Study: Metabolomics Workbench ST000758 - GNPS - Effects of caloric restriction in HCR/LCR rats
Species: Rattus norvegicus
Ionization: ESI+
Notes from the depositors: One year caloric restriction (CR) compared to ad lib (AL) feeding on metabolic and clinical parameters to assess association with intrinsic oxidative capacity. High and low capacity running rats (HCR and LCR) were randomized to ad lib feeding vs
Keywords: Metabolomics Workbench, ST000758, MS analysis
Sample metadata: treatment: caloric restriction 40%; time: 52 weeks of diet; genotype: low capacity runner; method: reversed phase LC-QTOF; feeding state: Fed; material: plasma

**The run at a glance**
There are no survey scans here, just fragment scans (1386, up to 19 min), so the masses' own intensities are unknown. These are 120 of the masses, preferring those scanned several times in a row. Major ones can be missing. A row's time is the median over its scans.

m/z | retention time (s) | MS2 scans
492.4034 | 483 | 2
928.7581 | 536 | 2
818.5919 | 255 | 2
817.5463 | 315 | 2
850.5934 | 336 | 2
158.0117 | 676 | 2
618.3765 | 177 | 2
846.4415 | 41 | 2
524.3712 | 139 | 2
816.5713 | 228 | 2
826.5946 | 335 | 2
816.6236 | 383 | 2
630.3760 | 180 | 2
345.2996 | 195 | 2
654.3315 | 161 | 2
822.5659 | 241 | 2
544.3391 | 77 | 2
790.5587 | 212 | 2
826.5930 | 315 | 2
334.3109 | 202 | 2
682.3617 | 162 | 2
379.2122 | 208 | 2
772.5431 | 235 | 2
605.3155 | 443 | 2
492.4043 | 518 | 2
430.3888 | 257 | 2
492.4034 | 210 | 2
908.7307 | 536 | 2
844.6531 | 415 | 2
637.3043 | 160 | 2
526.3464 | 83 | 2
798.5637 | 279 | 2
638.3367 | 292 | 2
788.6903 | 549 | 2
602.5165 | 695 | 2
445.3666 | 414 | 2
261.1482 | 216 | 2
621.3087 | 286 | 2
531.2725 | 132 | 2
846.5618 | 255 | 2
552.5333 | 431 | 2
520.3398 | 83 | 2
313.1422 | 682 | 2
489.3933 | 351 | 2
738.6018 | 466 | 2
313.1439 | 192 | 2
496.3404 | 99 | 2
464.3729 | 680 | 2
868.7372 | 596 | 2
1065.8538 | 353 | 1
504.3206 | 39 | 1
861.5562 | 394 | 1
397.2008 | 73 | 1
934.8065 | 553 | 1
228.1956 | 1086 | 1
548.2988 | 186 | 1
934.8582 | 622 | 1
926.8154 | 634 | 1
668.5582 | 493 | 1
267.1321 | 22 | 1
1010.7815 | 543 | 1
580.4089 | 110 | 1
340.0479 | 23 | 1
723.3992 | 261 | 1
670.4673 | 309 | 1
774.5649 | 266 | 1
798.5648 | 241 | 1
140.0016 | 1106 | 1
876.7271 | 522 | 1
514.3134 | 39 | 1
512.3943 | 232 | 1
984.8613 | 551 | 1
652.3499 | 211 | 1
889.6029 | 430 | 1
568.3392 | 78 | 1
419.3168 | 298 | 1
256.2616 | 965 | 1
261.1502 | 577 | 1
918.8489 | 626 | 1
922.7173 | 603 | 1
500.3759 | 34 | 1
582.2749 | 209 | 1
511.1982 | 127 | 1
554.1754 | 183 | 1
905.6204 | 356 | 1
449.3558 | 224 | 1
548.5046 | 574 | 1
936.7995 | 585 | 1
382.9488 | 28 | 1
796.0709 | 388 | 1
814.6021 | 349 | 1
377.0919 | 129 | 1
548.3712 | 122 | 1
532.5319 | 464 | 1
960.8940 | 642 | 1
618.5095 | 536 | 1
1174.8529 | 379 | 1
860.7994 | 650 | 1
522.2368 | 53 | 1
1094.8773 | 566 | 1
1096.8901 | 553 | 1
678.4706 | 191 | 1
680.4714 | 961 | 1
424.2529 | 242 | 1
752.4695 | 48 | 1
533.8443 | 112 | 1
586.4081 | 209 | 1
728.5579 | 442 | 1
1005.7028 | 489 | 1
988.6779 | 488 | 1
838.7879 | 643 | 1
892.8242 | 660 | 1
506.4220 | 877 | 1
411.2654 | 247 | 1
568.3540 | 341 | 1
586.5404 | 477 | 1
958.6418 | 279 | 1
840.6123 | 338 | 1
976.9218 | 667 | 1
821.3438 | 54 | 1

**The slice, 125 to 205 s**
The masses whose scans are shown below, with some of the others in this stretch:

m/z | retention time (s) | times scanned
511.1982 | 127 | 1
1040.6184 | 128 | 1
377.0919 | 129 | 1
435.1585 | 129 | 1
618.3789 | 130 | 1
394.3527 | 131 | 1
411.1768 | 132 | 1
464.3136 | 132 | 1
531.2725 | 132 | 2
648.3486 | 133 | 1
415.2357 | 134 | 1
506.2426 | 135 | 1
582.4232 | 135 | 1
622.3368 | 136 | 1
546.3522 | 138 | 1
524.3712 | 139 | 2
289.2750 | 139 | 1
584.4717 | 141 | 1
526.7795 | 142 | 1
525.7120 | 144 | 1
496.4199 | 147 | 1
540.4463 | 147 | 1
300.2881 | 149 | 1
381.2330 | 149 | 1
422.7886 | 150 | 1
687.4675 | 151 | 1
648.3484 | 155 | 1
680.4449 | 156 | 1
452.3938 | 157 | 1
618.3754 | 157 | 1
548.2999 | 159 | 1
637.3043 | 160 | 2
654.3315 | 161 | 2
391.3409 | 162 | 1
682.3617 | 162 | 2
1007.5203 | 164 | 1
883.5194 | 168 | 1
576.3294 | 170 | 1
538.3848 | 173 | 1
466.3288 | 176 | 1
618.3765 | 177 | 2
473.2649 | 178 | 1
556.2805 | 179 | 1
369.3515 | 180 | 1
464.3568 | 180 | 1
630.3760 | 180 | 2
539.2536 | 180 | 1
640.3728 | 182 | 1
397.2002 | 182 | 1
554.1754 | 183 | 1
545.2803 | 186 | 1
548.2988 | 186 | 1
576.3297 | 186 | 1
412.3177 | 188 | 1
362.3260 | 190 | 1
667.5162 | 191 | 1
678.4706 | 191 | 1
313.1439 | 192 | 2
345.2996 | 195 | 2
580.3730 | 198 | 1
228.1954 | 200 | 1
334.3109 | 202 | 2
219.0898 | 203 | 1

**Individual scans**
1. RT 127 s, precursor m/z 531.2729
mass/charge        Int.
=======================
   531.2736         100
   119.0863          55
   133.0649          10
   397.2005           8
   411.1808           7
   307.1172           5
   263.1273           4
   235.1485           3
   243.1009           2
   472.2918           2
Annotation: Ion formula probably C33H39O6+. This ion alone may not settle the call.
Peak assignments: 119.0863 = C9H11+; 133.0649 = C9H9O+; 235.1485 = C18H19+; 263.1273 = C15H19O4+; 307.1172 = C16H19O6+; 397.2005 = C24H29O5+ loss of C9H10O; 411.1808 = C24H27O6+ loss of C9H12; 531.2736 = precursor

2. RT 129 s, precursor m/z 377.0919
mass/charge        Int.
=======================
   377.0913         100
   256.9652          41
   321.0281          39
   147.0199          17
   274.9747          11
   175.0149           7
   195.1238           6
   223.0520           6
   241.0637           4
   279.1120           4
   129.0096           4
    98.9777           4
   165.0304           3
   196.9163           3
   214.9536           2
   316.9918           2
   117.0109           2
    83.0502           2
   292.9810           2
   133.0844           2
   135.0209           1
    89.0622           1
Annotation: Reads as iron adduct ion (FeC17H23NO5+).

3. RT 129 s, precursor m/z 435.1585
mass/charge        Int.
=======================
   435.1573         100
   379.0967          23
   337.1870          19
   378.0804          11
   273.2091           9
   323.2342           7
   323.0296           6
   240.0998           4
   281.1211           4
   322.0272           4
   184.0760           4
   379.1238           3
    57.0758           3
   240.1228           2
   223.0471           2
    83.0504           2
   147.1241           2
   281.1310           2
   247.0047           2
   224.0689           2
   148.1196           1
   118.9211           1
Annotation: Losses from the precursor: C4H8 to 379.0967. Low-mass fragments fit 147.1241 C5H15N4O+, 83.0504 C5H7O+.

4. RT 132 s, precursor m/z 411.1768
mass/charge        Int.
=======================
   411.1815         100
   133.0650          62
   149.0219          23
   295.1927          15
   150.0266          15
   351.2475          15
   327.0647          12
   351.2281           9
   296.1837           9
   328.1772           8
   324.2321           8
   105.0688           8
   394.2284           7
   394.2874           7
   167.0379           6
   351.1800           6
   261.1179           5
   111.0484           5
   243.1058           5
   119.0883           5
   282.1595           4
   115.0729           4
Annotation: Ion formula probably C22H28NaO6+.

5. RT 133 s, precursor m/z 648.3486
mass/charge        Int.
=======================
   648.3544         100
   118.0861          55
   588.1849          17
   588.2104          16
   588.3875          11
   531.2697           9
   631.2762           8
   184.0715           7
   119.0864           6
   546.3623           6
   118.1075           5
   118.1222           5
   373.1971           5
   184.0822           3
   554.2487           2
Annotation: Low-mass fragments fit 119.0864 C9H11+, 118.1222 C6H16NO+, 118.0861 C5H12NO2+.

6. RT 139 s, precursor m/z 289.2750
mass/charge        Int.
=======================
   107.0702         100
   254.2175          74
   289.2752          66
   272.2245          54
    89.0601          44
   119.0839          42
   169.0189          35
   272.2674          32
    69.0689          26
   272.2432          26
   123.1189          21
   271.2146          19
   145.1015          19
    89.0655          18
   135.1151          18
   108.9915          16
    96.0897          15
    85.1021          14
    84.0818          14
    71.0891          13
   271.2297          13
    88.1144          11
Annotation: Low-mass fragments fit 107.0702 C4H11O3+, 89.0601 C4H9O2+, 85.1021 C6H13+, 84.0818 C5H10N+. Possible markers: 89.0601 (polyethylene glycol unit).

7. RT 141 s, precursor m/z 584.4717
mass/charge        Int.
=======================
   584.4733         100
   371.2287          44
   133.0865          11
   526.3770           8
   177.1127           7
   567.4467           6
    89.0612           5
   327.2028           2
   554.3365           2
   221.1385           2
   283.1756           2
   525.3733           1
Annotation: Tentatively CCCCCCCCCCCCCCOCCOCCOCCOCCOCCOCCOCCOCCO or a related isomer (C30H62O9, [M+NH4]+).
Peak assignments: 133.0865 = C6H13O3+; 177.1127 = C8H17O4+; 327.2028 = C14H31O8+; 371.2287 = C16H35O9+; 567.4467 = C30H63O9+ loss of NH3; 584.4733 = precursor
Ranked candidates for C30H62O9 [M+NH4]+: CCCCCCCCCCCCCCOCCOCCOCCOCCOCCOCCOCCOCCO, p=0.39; CCCCCCCCCCCCC(C)OCCOCCOCCOCCOCCOCCOCCOCCO (in silico), p=0.05; something else, p=0.56

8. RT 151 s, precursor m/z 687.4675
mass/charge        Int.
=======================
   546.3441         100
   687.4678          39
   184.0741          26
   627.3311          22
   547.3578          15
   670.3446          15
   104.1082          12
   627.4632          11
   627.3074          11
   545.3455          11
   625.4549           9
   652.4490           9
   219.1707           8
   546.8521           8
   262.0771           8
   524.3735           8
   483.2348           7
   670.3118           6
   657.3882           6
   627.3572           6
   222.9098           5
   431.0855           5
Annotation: Formula candidates: C38H63N4O7+, score 0.10. Low-mass fragments fit 104.1082 C5H14NO+.

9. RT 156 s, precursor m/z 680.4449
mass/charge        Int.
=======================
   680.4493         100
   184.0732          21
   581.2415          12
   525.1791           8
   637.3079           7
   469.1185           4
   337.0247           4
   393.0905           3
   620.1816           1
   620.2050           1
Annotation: Ion formula probably C34H67NO10P+.

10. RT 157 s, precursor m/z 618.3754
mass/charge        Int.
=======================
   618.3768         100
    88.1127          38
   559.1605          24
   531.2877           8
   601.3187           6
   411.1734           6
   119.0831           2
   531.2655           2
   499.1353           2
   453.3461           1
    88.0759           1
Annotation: Ion formula probably C29H58NNaO9P+. This ion alone may not settle the call.

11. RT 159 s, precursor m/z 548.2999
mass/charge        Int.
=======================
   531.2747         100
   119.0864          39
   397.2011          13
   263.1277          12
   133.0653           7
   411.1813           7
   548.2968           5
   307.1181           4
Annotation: C33H42NO6+; most likely C33H38O6 as [M+NH4]+. No structure assigned.
Peak assignments: 119.0864 = C9H11+; 133.0653 = C9H9O+; 263.1277 = C15H19O4+; 307.1181 = C16H19O6+; 397.2011 = C24H29O5+ loss of C9H13NO; 411.1813 = C24H27O6+ loss of C9H15N; 531.2747 = C33H39O6+ loss of NH3; 548.2968 = precursor

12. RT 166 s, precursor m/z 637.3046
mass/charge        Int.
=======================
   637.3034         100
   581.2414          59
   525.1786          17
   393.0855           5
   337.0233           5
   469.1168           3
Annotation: Ion formula probably C33H51O8P2+. This ion alone may not settle the call.
Peak assignments: 393.0855 = C15H23O8P2+; 469.1168 = C21H27O8P2+ loss of C12H24; 525.1786 = C25H35O8P2+ loss of C8H16; 581.2414 = C29H43O8P2+ loss of C4H8; 637.3034 = precursor

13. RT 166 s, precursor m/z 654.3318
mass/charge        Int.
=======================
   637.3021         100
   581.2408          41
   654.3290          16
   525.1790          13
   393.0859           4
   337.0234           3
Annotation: Ion formula probably C33H54NO8P2+.

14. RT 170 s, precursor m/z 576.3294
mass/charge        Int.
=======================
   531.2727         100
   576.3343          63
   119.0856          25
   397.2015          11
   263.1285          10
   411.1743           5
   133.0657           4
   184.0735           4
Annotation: Formula candidates: C28H51NO9P+, score 0.62; C26H52NNaO9P+, score 0.17; C35H46NO6+, score 0.14. The first would be C28H50NO9P as [M+H]+. If C28H51NO9P+: fragment formulas: 531.2727 C26H44O9P+, 397.2015 C17H34O8P+, 263.1285 C15H19O4+, 133.0657 C9H9O+, 119.0856 C9H11+. Losses from the precursor: C2H7N to 531.2727.

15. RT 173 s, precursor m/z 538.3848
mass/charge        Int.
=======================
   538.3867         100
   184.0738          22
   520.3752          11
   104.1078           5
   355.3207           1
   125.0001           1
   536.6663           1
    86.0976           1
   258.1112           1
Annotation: Fragments are those of a lysophosphatidylcholine. Mass fits LPC 19:0, C27H56NO7P, as [M+H]+. The spectrum gives chain length, not branching or attachment site.
Peak assignments: 104.1078 = C5H14NO+; 125.0001 = C2H6O4P+; 184.0738 = C5H15NO4P+; 355.3207 = C22H43O3+ loss of C5H14NO4P; 520.3752 = C27H55NO6P+ loss of H2O; 538.3867 = precursor

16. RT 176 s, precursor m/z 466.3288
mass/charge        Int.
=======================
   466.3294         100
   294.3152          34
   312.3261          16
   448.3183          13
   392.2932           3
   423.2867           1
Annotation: C23H49NO6P+; most likely C23H48NO6P as [M+H]+. No structure assigned.
Peak assignments: 294.3152 = C20H40N+ loss of C3H9O6P; 312.3261 = C20H42NO+ loss of C3H7O5P; 392.2932 = C20H43NO4P+ loss of C3H6O2; 423.2867 = C21H44O6P+ loss of C2H5N; 448.3183 = C23H47NO5P+ loss of H2O; 466.3294 = precursor

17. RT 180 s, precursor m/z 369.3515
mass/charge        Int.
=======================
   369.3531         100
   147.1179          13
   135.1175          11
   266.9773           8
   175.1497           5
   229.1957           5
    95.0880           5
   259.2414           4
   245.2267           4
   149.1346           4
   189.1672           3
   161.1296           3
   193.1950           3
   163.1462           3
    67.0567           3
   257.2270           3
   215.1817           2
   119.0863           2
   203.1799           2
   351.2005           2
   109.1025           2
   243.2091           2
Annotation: The ion is C27H45+.
Peak assignments: 109.1025 = C8H13+; 119.0863 = C9H11+; 135.1175 = C10H15+; 147.1179 = C11H15+; 175.1497 = C13H19+ loss of C14H26; 193.1950 = C14H25+ loss of C13H20; 203.1799 = C15H23+ loss of C12H22; 229.1957 = C17H25+ loss of C10H20; 245.2267 = C18H29+ loss of C9H16; 257.2270 = C19H29+ loss of C8H16; 259.2414 = C19H31+ loss of C8H14; 369.3531 = precursor

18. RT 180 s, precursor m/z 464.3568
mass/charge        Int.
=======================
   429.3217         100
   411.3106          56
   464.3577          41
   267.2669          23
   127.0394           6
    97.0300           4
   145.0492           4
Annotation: C24H50NO7+; most likely C24H46O7 as [M+NH4]+. No structure assigned.
Peak assignments: 127.0394 = C6H7O3+; 145.0492 = C6H9O4+; 411.3106 = C24H43O5+ loss of 2 H2O + NH3; 429.3217 = C24H45O6+ loss of H2O + NH3; 464.3577 = precursor
Ranked candidates for C24H46O7 [M+NH4]+: CCCCCCCCCCCCCCCCCC(=O)OCC1OC(O)C(O)C(O)C1O, p=0.21; CCCCCCCCCCCCCCCCCC(=O)OC1C(O)OC(CO)C(O)C1O, p=0.05; CCCCCCCCCCCCCCCCCC(=O)OC1C(O)C(O)OC(CO)C1O, p=0.04; CCCCCCCCCCCCCCCCCC(=O)OC1C(O)C(O)C(O)C(O)C1O, p=0.04; CCCCCCCCCCCCCCCCCC(=O)OCC(O)C(O)C(O)C(O)C=O, p=0.03; something else, p=0.63

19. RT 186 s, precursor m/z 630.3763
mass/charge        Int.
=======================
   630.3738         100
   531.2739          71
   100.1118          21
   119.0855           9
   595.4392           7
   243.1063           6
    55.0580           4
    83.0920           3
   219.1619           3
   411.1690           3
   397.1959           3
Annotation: Low-mass fragments fit 119.0855 C9H11+, 100.1118 C6H14N+.

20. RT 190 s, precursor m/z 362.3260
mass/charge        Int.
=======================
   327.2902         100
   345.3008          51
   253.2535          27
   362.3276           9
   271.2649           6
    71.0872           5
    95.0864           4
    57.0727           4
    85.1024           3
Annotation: Likely the lipid MG 17:0 (C20H40O4, [M+NH4]+).
Peak assignments: 95.0864 = C7H11+; 253.2535 = C17H33O+; 271.2649 = C17H35O2+ loss of C3H9NO2; 327.2902 = C20H39O3+ loss of H2O + NH3; 345.3008 = C20H41O4+ loss of NH3; 362.3276 = precursor

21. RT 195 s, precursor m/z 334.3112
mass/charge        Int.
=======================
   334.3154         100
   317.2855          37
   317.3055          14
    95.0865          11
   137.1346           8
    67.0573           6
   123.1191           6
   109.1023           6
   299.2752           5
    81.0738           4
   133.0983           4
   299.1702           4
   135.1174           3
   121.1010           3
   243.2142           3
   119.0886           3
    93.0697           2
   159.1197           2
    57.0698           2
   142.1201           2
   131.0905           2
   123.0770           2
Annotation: Losses from the precursor: NH3 to 317.2855, H2O + NH3 to 299.2752. Low-mass fragments fit 135.1174 C10H15+, 121.1010 C9H13+, 109.1023 C8H13+, 95.0865 C7H11+, 93.0697 C7H9+, 57.0698 C4H9+.

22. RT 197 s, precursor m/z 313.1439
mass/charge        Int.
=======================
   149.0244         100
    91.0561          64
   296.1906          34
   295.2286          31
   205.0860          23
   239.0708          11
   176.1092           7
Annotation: [M+H]+ of C19H20O4; probably Benzyl butyl phthalate, CCCCOC(=O)c1ccccc1C(=O)OCc1ccccc1 or a near isomer. This scan alone may not settle the call.
Peak assignments: 149.0244 = C8H5O3+ loss of C11H16O; 205.0860 = C12H13O3+ loss of C7H8O; 239.0708 = C15H11O3+ loss of C4H10O

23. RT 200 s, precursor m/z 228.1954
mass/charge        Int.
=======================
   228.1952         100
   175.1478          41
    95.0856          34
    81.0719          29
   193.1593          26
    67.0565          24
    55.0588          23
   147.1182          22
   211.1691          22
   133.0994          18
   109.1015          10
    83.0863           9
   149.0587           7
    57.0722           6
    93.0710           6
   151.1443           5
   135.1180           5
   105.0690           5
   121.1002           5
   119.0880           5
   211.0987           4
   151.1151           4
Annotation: The ion is C13H26NO2+.
Peak assignments: 83.0863 = C6H11+ loss of C7H15NO2; 93.0710 = C7H9+; 95.0856 = C7H11+ loss of C6H15NO2; 109.1015 = C8H13+ loss of C5H13NO2; 135.1180 = C10H15+; 147.1182 = C11H15+; 175.1478 = C13H19+ loss of 2 H2O + NH3; 193.1593 = C13H21O+ loss of H2O + NH3; 211.1691 = C13H23O2+ loss of NH3; 228.1952 = precursor

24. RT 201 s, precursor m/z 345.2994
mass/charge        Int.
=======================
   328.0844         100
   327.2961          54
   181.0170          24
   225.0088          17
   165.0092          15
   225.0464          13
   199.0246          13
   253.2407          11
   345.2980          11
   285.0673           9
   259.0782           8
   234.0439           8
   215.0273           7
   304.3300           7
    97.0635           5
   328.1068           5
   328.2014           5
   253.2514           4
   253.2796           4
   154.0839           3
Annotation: Appears at about the same time as scan 20, and the two masses fit one molecule, C20H40O4, as [M+NH4]+ there and [M+H]+ here. So this ion is probably C20H41O4+.

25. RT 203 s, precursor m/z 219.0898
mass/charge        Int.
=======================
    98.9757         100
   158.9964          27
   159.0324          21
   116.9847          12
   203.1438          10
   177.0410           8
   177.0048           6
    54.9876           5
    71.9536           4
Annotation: Reads as metal adduct ion.

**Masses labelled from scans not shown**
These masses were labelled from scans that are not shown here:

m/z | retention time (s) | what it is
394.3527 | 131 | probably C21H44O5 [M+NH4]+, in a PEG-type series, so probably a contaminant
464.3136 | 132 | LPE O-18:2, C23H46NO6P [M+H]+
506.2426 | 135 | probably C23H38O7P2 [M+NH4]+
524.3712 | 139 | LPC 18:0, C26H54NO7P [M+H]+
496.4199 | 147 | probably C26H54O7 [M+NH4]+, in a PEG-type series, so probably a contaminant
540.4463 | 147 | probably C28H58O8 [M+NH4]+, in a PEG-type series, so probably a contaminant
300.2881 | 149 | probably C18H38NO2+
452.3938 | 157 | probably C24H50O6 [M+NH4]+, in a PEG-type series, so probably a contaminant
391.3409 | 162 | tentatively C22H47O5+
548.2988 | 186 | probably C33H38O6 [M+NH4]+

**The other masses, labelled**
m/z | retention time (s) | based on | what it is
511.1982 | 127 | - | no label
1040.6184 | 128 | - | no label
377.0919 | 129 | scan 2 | probably an iron adduct ion
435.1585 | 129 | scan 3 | no label
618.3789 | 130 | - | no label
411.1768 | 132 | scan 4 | tentatively C22H28NaO6+
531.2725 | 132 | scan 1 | tentatively C33H39O6+
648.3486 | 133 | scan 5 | no label
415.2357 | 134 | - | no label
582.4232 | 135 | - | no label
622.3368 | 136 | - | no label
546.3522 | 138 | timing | probably [M+Na]+ of the molecule that gives 524.3712 (LPC 18:0)
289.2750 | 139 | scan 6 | no label
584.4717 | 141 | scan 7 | tentatively CCCCCCCCCCCCCCOCCOCCOCCOCCOCCOCCOCCOCCO or an isomer, C30H62O9 [M+NH4]+, usually a lab contaminant
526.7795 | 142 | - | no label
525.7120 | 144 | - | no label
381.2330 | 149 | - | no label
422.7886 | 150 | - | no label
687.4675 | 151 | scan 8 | no label
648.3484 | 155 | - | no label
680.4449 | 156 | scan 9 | tentatively C34H67NO10P+
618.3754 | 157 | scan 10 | tentatively C29H58NNaO9P+
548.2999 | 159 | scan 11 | probably C33H38O6 [M+NH4]+
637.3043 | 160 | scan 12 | tentatively C33H51O8P2+
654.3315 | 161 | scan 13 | tentatively C33H54NO8P2+
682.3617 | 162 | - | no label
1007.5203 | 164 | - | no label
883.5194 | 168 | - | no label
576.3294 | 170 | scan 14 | no label
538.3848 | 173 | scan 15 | LPC 19:0, C27H56NO7P [M+H]+
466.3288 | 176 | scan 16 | probably C23H48NO6P [M+H]+
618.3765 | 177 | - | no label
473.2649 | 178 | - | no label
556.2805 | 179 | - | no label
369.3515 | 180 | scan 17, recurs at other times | C27H45+ (perhaps background, or a peak's tail)
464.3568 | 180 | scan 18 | probably C24H46O7 [M+NH4]+
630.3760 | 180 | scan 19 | no label
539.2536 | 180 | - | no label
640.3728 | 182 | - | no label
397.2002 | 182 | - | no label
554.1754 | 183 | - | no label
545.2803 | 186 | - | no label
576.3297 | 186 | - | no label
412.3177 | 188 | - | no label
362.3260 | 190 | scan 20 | likely MG 17:0, C20H40O4 [M+NH4]+
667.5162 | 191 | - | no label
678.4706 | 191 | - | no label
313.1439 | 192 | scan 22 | likely Benzyl butyl phthalate or an isomer, C19H20O4 [M+H]+, usually a lab contaminant
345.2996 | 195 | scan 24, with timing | probably [M+H]+ of the molecule that gives 362.3260 (likely MG 17:0)
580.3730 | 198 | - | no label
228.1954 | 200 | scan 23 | C13H26NO2+
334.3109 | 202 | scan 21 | no label
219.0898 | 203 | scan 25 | probably a metal adduct ion

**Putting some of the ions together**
- At 139 s, 2 masses probably come from one molecule, LPC 18:0 (C26H54NO7P): 524.3712 [M+H]+ and 546.3522 [M+Na]+.
- At 190 s, 2 masses probably come from one molecule, likely MG 17:0 (C20H40O4): 362.3260 [M+NH4]+ and 345.2996 [M+H]+.